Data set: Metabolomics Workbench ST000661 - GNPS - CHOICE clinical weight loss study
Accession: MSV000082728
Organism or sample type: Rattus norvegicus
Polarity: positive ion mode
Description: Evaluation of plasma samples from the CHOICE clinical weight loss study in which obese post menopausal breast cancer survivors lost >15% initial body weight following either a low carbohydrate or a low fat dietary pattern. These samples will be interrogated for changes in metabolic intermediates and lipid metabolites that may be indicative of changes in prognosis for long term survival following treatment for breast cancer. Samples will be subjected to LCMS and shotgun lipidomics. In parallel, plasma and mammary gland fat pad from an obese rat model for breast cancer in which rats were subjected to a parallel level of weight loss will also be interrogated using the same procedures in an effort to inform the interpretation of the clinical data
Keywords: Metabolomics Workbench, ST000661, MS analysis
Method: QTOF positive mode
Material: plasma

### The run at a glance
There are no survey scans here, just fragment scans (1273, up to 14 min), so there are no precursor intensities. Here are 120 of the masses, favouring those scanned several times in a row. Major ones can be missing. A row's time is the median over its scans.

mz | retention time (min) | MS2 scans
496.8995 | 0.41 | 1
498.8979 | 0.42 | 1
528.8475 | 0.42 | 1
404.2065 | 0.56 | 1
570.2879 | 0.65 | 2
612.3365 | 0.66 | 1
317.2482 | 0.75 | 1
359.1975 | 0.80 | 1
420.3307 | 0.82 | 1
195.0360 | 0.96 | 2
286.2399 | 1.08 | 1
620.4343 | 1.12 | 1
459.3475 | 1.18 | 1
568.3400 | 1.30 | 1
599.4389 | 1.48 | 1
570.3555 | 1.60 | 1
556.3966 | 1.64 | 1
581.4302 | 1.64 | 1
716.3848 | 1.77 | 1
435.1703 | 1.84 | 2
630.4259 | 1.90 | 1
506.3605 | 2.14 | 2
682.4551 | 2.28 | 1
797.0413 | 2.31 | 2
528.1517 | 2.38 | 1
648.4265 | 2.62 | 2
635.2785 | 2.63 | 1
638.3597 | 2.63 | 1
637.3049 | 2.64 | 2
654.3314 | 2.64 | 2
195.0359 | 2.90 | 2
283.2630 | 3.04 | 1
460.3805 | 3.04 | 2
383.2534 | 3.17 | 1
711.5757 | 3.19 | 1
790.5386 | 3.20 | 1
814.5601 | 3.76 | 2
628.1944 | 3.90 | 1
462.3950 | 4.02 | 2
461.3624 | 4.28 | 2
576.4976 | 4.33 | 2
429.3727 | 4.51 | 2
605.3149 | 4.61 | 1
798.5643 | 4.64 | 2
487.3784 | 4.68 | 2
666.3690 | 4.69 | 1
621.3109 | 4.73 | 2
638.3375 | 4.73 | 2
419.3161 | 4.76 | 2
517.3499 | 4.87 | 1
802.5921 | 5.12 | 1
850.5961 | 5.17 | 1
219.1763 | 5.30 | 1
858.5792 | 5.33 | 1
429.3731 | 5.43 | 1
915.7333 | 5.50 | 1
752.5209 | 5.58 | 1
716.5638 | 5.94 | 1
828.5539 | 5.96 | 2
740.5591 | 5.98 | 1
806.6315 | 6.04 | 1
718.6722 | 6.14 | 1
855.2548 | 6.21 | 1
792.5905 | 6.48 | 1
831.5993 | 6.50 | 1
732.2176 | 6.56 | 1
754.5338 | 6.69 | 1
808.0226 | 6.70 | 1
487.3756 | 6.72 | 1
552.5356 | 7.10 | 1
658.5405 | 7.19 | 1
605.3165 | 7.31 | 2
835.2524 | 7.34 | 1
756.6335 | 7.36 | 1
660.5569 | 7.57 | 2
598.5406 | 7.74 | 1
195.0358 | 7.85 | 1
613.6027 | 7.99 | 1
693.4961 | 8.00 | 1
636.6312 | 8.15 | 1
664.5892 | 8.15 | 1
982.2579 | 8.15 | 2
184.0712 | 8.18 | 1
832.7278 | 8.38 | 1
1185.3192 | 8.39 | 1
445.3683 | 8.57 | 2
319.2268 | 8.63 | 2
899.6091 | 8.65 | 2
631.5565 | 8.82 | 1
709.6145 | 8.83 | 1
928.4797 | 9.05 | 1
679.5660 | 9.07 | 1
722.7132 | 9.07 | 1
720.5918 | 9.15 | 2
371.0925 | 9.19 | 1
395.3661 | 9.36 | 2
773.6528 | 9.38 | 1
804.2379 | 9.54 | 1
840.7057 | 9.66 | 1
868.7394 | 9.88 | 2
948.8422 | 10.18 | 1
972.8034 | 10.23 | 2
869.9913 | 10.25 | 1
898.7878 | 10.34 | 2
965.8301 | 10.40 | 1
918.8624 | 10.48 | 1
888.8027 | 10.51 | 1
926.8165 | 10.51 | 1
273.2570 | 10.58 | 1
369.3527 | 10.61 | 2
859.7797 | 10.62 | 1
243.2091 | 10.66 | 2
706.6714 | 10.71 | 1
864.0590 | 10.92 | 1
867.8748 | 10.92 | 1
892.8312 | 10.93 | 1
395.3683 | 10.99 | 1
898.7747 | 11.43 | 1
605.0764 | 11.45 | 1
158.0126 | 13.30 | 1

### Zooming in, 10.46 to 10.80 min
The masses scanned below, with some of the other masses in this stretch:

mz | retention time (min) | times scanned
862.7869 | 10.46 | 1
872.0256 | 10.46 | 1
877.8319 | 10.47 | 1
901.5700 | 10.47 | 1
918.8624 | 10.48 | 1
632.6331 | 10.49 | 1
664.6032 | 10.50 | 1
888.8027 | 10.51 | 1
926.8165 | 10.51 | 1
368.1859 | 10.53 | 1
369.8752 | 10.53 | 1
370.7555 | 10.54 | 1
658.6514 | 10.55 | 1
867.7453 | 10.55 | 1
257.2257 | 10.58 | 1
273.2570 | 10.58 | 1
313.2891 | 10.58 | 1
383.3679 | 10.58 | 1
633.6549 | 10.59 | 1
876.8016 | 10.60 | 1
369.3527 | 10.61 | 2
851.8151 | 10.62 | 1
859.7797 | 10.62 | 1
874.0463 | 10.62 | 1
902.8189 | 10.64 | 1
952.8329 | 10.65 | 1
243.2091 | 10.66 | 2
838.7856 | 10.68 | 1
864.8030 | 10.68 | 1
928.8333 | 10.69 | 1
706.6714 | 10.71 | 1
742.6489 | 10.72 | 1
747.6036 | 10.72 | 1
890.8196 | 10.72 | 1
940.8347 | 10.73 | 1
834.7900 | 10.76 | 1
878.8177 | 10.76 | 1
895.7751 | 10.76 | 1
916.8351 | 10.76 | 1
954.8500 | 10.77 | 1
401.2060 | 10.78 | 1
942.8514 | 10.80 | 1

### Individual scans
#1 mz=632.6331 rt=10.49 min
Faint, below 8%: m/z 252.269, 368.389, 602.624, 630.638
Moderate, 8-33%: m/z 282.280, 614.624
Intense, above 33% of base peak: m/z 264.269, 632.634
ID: Fragments are those of a ceramide. Mass fits Cer 18:1;O2/24:0, C42H83NO3, as [M+H-H2O]+. Double-bond positions are not determined.
Annotated peaks: m/z 252.269 C17H34N+; m/z 264.269 C18H34N+; m/z 282.280 C18H36NO+; m/z 602.624 C41H80NO+ (loss of CH2O); m/z 614.624 C42H80NO+ (loss of H2O); m/z 632.634 C42H82NO2+ precursor

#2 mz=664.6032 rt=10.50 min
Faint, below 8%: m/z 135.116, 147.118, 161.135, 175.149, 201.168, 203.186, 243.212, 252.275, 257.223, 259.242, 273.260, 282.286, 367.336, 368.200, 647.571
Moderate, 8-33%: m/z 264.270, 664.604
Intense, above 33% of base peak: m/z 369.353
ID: [M+NH4]+ of CE 18:3, C45H74O2 (rule-based lipid annotation).
Annotated peaks: m/z 264.270 C18H34N+; m/z 369.353 C27H45+; m/z 664.604 C45H78NO2+ precursor

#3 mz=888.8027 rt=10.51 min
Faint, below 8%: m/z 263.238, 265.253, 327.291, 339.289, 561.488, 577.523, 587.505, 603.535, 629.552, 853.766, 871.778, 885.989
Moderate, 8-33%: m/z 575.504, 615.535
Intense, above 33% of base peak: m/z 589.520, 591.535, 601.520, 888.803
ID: [M+NH4]+ of TG 53:3, C56H102O6 (rule-based lipid annotation).
Annotated peaks: m/z 561.488 C36H65O4+; m/z 575.504 C37H67O4+; m/z 587.505 C38H67O4+; m/z 589.520 C38H69O4+; m/z 591.535 C38H71O4+; m/z 601.520 C39H69O4+; m/z 603.535 C39H71O4+; m/z 615.535 C40H71O4+; m/z 629.552 C41H73O4+; m/z 871.778 C56H103O6+ (loss of NH3); m/z 888.803 C56H106NO6+ precursor

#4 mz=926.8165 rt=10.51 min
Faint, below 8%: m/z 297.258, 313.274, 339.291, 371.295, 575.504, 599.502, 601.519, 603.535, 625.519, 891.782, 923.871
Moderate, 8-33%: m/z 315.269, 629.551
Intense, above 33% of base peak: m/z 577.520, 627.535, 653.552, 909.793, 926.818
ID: [M+NH4]+ of TG 56:5, C59H104O6 (rule-based lipid annotation). Only the total of carbons and double bonds is known.
Annotated peaks: m/z 297.258 C22H33+; m/z 313.274 C19H37O3+; m/z 315.269 C22H35O+; m/z 339.291 C21H39O3+; m/z 575.504 C37H67O4+; m/z 577.520 C37H69O4+; m/z 599.502 C39H67O4+; m/z 603.535 C39H71O4+; m/z 625.519 C41H69O4+; m/z 627.535 C41H71O4+; m/z 629.551 C41H73O4+; m/z 653.552 C43H73O4+; m/z 891.782 C59H103O5+ (loss of H2O + NH3); m/z 909.793 C59H105O6+ (loss of NH3); m/z 926.818 C59H108NO6+ precursor

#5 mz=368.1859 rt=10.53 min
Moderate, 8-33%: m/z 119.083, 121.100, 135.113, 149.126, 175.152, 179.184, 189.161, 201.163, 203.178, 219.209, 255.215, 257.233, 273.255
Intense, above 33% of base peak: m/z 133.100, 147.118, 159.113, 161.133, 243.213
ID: Tentative composition C22H26NO4+. This scan alone may not settle the call.

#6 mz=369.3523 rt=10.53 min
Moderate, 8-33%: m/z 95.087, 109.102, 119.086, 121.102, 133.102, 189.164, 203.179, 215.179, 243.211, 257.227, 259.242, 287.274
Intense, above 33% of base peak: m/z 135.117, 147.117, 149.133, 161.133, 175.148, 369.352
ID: Ion formula C27H45+; adduct and structure open.
Annotated peaks: m/z 119.086 C9H11+; m/z 121.102 C9H13+; m/z 133.102 C10H13+; m/z 135.117 C10H15+; m/z 147.117 C11H15+; m/z 149.133 C11H17+; m/z 161.133 C12H17+; m/z 175.148 C13H19+ (loss of C14H26); m/z 189.164 C14H21+ (loss of C13H24); m/z 203.179 C15H23+ (loss of C12H22); m/z 215.179 C16H23+ (loss of C11H22); m/z 243.211 C18H27+ (loss of C9H18); m/z 257.227 C19H29+ (loss of C8H16); m/z 259.242 C19H31+ (loss of C8H14); m/z 287.274 C21H35+ (loss of C6H10); m/z 369.352 C27H45+ precursor

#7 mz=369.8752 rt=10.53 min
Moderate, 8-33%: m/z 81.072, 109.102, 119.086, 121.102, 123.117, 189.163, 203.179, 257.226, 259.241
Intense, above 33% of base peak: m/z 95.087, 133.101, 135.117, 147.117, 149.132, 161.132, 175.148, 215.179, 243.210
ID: By mass alone: 161.132 C12H17+, 149.132 C11H17+, 147.117 C11H15+, 135.117 C10H15+, 133.101 C10H13+, 123.117 C9H15+, 121.102 C9H13+, 119.086 C9H11+, 109.102 C8H13+. Formula: undetermined. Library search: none.

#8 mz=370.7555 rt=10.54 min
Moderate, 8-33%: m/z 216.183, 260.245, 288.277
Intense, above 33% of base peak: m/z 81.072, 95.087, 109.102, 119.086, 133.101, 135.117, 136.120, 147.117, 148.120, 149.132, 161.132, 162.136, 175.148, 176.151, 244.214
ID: By mass alone: 161.132 C12H17+, 149.132 C11H17+, 147.117 C11H15+, 135.117 C10H15+, 133.101 C10H13+, 119.086 C9H11+, 109.102 C8H13+. Formula: undetermined. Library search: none.

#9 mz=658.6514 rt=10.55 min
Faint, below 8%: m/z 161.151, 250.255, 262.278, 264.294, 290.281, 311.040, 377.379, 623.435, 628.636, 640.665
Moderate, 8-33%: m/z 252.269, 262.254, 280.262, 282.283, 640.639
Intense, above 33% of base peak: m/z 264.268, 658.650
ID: ceramide; Cer 44:2;O2; C44H85NO3; [M+H-H2O]+.
Annotated peaks: m/z 252.269 C17H34N+; m/z 262.254 C18H32N+; m/z 264.268 C18H34N+; m/z 377.379 C26H49O+; m/z 640.639 C44H82NO+ (loss of H2O); m/z 658.650 C44H84NO2+ precursor

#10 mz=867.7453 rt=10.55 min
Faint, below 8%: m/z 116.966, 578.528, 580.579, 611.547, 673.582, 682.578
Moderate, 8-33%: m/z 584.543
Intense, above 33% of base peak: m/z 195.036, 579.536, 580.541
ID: Tentative composition C54H100NaO6+. Another ion of the same compound would help confirm this.

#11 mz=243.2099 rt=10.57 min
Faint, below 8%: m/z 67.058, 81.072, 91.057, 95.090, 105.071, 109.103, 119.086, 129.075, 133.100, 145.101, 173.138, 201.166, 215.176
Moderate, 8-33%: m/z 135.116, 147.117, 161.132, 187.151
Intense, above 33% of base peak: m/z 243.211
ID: Tentative composition C18H27+. This scan alone may not settle the call.
Annotated peaks: m/z 105.071 C8H9+ (loss of C10H18); m/z 119.086 C9H11+ (loss of C9H16); m/z 133.100 C10H13+ (loss of C8H14); m/z 135.116 C10H15+ (loss of C8H12); m/z 145.101 C11H13+ (loss of C7H14); m/z 147.117 C11H15+ (loss of C7H12); m/z 161.132 C12H17+ (loss of C6H10); m/z 243.211 C18H27+ precursor

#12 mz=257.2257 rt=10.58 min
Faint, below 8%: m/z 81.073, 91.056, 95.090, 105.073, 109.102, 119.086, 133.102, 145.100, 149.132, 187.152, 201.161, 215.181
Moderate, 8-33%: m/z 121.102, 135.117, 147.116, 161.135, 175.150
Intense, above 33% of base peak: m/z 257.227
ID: Ion formula C19H29+; adduct and structure open. This scan alone may not settle the call.

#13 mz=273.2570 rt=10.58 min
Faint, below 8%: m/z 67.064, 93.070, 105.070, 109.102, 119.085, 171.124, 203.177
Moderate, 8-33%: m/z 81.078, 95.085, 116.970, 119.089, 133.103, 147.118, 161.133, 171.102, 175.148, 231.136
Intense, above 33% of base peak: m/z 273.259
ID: Tentative composition C20H33+. This scan alone may not settle the call.

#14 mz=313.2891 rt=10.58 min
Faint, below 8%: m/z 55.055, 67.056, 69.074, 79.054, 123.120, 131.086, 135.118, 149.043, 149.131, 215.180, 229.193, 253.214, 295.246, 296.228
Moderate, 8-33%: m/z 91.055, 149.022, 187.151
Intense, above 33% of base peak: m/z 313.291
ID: Tentative composition C23H37+.

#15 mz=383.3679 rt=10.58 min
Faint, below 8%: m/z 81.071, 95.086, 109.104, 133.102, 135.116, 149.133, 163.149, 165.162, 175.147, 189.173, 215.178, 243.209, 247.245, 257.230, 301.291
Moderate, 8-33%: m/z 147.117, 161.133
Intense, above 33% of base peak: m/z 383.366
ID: Ion formula C28H47+; adduct and structure open. This scan alone may not settle the call.

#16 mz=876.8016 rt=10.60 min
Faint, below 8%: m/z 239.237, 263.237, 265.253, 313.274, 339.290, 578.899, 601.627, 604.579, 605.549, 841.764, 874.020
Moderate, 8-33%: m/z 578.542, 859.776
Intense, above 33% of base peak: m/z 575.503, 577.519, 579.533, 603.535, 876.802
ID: Level 3: TG 52:2 | C55H102O6 | [M+NH4]+.
Annotated peaks: m/z 265.253 C18H33O+; m/z 575.503 C37H67O4+; m/z 577.519 C37H69O4+; m/z 579.533 C37H71O4+; m/z 603.535 C39H71O4+; m/z 859.776 C55H103O6+ (loss of NH3); m/z 876.802 C55H106NO6+ precursor

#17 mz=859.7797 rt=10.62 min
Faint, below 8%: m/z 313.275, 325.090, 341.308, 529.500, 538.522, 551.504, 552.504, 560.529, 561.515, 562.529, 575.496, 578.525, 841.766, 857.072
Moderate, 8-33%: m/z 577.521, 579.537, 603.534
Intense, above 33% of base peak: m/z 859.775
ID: Ion C55H103O6+, likely [M+H]+ of C55H102O6; structure open.
Annotated peaks: m/z 577.521 C37H69O4+; m/z 579.537 C37H71O4+; m/z 603.534 C39H71O4+; m/z 841.766 C55H101O5+ (loss of H2O); m/z 859.775 C55H103O6+ precursor

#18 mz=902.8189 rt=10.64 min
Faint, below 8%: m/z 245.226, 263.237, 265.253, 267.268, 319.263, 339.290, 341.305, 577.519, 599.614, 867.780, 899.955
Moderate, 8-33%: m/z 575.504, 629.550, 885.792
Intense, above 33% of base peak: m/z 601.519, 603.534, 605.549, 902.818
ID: triacylglycerol; TG 54:3; C57H104O6; [M+NH4]+.
Annotated peaks: m/z 263.237 C18H31O+; m/z 575.504 C37H67O4+; m/z 577.519 C37H69O4+; m/z 601.519 C39H69O4+; m/z 603.534 C39H71O4+; m/z 605.549 C39H73O4+; m/z 629.550 C41H73O4+; m/z 885.792 C57H105O6+ (loss of NH3); m/z 902.818 C57H108NO6+ precursor

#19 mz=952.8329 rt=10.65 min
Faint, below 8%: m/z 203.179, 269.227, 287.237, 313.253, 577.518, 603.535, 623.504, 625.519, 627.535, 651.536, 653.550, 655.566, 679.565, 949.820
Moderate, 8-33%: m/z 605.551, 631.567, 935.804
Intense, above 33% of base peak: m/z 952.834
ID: Lipid: TG 58:6 (C61H106O6, [M+NH4]+). Only the total of carbons and double bonds is known.
Annotated peaks: m/z 287.237 C20H31O+; m/z 313.253 C22H33O+; m/z 605.551 C39H73O4+; m/z 623.504 C41H67O4+; m/z 625.519 C41H69O4+; m/z 631.567 C41H75O4+; m/z 651.536 C43H71O4+; m/z 653.550 C43H73O4+; m/z 655.566 C43H75O4+; m/z 679.565 C45H75O4+; m/z 935.804 C61H107O6+ (loss of NH3); m/z 952.834 C61H110NO6+ precursor

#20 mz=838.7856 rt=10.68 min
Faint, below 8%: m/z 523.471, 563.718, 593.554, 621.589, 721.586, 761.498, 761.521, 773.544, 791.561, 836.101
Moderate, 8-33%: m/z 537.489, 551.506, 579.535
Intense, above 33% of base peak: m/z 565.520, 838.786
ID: Lipid: TG 49:0 (C52H100O6, [M+NH4]+).
Annotated peaks: m/z 537.489 C34H65O4+; m/z 551.506 C35H67O4+; m/z 565.520 C36H69O4+; m/z 579.535 C37H71O4+; m/z 593.554 C38H73O4+; m/z 838.786 C52H104NO6+ precursor

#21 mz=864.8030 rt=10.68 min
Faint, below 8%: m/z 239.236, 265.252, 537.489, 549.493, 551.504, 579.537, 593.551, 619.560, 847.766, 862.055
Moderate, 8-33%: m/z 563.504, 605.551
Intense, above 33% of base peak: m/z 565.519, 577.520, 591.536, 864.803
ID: [M+NH4]+ of TG 51:1, C54H102O6 (rule-based lipid annotation).
Annotated peaks: m/z 537.489 C34H65O4+; m/z 551.504 C35H67O4+; m/z 563.504 C36H67O4+; m/z 565.519 C36H69O4+; m/z 577.520 C37H69O4+; m/z 579.537 C37H71O4+; m/z 591.536 C38H71O4+; m/z 605.551 C39H73O4+; m/z 864.803 C54H106NO6+ precursor

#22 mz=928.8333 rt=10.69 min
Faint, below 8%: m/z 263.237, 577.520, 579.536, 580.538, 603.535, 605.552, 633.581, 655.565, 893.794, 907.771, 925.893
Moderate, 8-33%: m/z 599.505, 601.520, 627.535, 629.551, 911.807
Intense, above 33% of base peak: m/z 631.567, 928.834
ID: Level 3: TG 56:4 | C59H106O6 | [M+NH4]+.
Annotated peaks: m/z 577.520 C37H69O4+; m/z 599.505 C39H67O4+; m/z 601.520 C39H69O4+; m/z 603.535 C39H71O4+; m/z 605.552 C39H73O4+; m/z 627.535 C41H71O4+; m/z 629.551 C41H73O4+; m/z 631.567 C41H75O4+; m/z 633.581 C41H77O4+; m/z 655.565 C43H75O4+; m/z 893.794 C59H105O5+ (loss of H2O + NH3); m/z 911.807 C59H107O6+ (loss of NH3); m/z 928.834 C59H110NO6+ precursor

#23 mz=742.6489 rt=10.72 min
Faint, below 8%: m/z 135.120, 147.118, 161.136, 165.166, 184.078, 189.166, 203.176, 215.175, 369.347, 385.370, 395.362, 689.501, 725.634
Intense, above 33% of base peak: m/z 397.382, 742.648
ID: Ion C51H84NO2+, likely [M+NH4]+ of C51H80O2; structure open. This scan alone may not settle the call.
Annotated peaks: m/z 397.382 C29H49+; m/z 742.648 C51H84NO2+ precursor

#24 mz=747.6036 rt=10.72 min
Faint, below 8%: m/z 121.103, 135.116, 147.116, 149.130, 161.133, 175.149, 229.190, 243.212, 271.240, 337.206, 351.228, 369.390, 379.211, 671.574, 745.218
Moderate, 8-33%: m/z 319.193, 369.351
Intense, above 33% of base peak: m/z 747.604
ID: Elutes with scan 23, and the two masses fit one molecule, C51H80O2, as [M+NH4]+ there and [M+Na]+ here. The ion is then C51H80NaO2+.

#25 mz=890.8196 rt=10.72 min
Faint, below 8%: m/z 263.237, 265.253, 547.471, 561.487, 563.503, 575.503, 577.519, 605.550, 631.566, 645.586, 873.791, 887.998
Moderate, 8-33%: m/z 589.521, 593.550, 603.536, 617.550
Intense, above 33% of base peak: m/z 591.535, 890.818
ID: triacylglycerol; TG 53:2; C56H104O6; [M+NH4]+. Sum composition; the individual chains are not resolved.
Annotated peaks: m/z 561.487 C36H65O4+; m/z 563.503 C36H67O4+; m/z 575.503 C37H67O4+; m/z 577.519 C37H69O4+; m/z 589.521 C38H69O4+; m/z 591.535 C38H71O4+; m/z 593.550 C38H73O4+; m/z 603.536 C39H71O4+; m/z 605.550 C39H73O4+; m/z 617.550 C40H73O4+; m/z 631.566 C41H75O4+; m/z 873.791 C56H105O6+ (loss of NH3); m/z 890.818 C56H108NO6+ precursor

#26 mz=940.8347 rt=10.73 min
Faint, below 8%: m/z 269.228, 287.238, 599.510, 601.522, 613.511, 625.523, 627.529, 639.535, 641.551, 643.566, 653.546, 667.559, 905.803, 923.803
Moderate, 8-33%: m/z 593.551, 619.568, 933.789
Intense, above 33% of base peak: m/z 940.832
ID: triacylglycerol; TG 57:5; C60H106O6; [M+NH4]+. Only the total of carbons and double bonds is known.
Annotated peaks: m/z 269.228 C20H29+; m/z 287.238 C20H31O+; m/z 593.551 C38H73O4+; m/z 601.522 C39H69O4+; m/z 619.568 C40H75O4+; m/z 639.535 C42H71O4+; m/z 641.551 C42H73O4+; m/z 643.566 C42H75O4+; m/z 923.803 C60H107O6+ (loss of NH3); m/z 940.832 C60H110NO6+ precursor

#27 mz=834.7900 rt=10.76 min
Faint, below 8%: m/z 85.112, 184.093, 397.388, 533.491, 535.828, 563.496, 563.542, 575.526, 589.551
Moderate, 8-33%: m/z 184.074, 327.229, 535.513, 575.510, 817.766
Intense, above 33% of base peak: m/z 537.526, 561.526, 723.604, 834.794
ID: Ion C53H104NO5+, likely [M+NH4]+ of C53H100O5; structure open.
Annotated peaks: m/z 537.526 C35H69O3+; m/z 561.526 C37H69O3+; m/z 563.542 C37H71O3+; m/z 817.766 C53H101O5+ (loss of NH3); m/z 834.794 C53H104NO5+ precursor

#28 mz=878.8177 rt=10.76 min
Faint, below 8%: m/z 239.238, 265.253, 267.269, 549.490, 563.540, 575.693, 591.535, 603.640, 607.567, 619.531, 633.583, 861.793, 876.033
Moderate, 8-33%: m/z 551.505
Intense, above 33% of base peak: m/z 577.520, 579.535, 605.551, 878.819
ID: triacylglycerol; TG 52:1; C55H104O6; [M+NH4]+. Only the total of carbons and double bonds is known.
Annotated peaks: m/z 551.505 C35H67O4+; m/z 563.540 C37H71O3+; m/z 577.520 C37H69O4+; m/z 579.535 C37H71O4+; m/z 605.551 C39H73O4+; m/z 861.793 C55H105O6+ (loss of NH3); m/z 878.819 C55H108NO6+ precursor

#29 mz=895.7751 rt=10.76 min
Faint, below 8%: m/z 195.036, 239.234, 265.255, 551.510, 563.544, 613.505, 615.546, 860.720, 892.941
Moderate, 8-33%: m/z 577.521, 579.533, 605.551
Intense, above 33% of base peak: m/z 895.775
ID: Comes out with scan 25, and the two masses fit one molecule, C56H104O6, as [M+NH4]+ there and [M+Na]+ here. That would make the ion C56H104NaO6+.
Annotated peaks: m/z 577.521 C37H69O4+; m/z 895.775 C56H104NaO6+ precursor

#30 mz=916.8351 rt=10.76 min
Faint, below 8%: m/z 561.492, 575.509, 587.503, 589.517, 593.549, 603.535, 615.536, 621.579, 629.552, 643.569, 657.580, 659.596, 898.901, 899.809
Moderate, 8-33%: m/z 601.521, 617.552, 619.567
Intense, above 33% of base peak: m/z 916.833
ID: triacylglycerol; TG 55:3; C58H106O6; [M+NH4]+.
Annotated peaks: m/z 587.503 C38H67O4+; m/z 593.549 C38H73O4+; m/z 601.521 C39H69O4+; m/z 603.535 C39H71O4+; m/z 615.536 C40H71O4+; m/z 617.552 C40H73O4+; m/z 619.567 C40H75O4+; m/z 629.552 C41H73O4+; m/z 643.569 C42H75O4+; m/z 657.580 C43H77O4+; m/z 659.596 C43H79O4+; m/z 899.809 C58H107O6+ (loss of NH3); m/z 916.833 C58H110NO6+ precursor

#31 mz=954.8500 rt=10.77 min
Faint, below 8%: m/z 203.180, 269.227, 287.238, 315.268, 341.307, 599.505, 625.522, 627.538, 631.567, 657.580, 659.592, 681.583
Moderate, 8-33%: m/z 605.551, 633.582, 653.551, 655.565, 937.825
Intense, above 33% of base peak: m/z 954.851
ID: Level 3: TG 58:5 | C61H108O6 | [M+NH4]+. Only the total of carbons and double bonds is known.
Annotated peaks: m/z 203.180 C15H23+; m/z 269.227 C20H29+; m/z 287.238 C20H31O+; m/z 315.268 C22H35O+; m/z 341.307 C21H41O3+; m/z 599.505 C39H67O4+; m/z 605.551 C39H73O4+; m/z 625.522 C41H69O4+; m/z 627.538 C41H71O4+; m/z 631.567 C41H75O4+; m/z 633.582 C41H77O4+; m/z 653.551 C43H73O4+; m/z 655.565 C43H75O4+; m/z 657.580 C43H77O4+; m/z 681.583 C45H77O4+; m/z 937.825 C61H109O6+ (loss of NH3); m/z 954.851 C61H112NO6+ precursor

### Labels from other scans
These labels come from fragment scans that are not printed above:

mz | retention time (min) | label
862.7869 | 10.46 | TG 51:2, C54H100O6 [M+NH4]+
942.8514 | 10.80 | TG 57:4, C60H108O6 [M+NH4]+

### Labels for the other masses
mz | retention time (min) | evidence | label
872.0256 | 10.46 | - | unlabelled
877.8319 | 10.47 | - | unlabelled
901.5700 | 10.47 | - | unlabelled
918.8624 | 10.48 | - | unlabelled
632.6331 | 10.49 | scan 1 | Cer 18:1;O2/24:0, C42H83NO3 [M+H-H2O]+
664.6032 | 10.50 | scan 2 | CE 18:3, C45H74O2 [M+NH4]+
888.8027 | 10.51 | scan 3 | TG 53:3, C56H102O6 [M+NH4]+
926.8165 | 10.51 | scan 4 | TG 56:5, C59H104O6 [M+NH4]+
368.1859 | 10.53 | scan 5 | tentatively C22H26NO4+
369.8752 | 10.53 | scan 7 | unlabelled
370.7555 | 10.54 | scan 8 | unlabelled
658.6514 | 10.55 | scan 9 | Cer 44:2;O2, C44H85NO3 [M+H-H2O]+
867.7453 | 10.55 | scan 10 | tentatively C54H100NaO6+
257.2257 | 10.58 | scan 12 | probably C19H29+
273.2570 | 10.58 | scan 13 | tentatively C20H33+
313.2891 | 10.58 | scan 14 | tentatively C23H37+
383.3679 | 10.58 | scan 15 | probably C28H47+
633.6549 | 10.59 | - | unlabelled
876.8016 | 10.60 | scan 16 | TG 52:2, C55H102O6 [M+NH4]+
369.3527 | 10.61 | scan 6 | C27H45+
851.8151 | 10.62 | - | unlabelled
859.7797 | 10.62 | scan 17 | probably C55H102O6 [M+H]+
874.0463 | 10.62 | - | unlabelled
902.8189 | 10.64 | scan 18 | TG 54:3, C57H104O6 [M+NH4]+
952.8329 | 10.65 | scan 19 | TG 58:6, C61H106O6 [M+NH4]+
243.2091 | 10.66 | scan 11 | tentatively C18H27+
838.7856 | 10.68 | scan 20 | TG 49:0, C52H100O6 [M+NH4]+
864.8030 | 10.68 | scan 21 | TG 51:1, C54H102O6 [M+NH4]+
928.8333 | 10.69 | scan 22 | TG 56:4, C59H106O6 [M+NH4]+
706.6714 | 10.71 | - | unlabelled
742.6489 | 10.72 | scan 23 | probably C51H80O2 [M+NH4]+
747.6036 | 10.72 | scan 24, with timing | probably [M+Na]+ of the molecule that gives 742.6489 (C51H80O2)
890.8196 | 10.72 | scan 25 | TG 53:2, C56H104O6 [M+NH4]+
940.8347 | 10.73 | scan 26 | TG 57:5, C60H106O6 [M+NH4]+
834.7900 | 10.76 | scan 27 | probably C53H100O5 [M+NH4]+
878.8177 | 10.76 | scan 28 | TG 52:1, C55H104O6 [M+NH4]+
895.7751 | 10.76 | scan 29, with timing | probably [M+Na]+ of the molecule that gives 890.8196 (TG 53:2)
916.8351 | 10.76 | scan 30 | TG 55:3, C58H106O6 [M+NH4]+
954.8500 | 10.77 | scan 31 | TG 58:5, C61H108O6 [M+NH4]+
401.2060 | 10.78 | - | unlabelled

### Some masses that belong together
- At 10.72 min, 2 masses probably come from one molecule, C51H80O2: 742.6489 [M+NH4]+ and 747.6036 [M+Na]+.
- At 10.72 min, 2 masses probably come from one molecule, TG 53:2 (C56H104O6): 890.8196 [M+NH4]+ and 895.7751 [M+Na]+.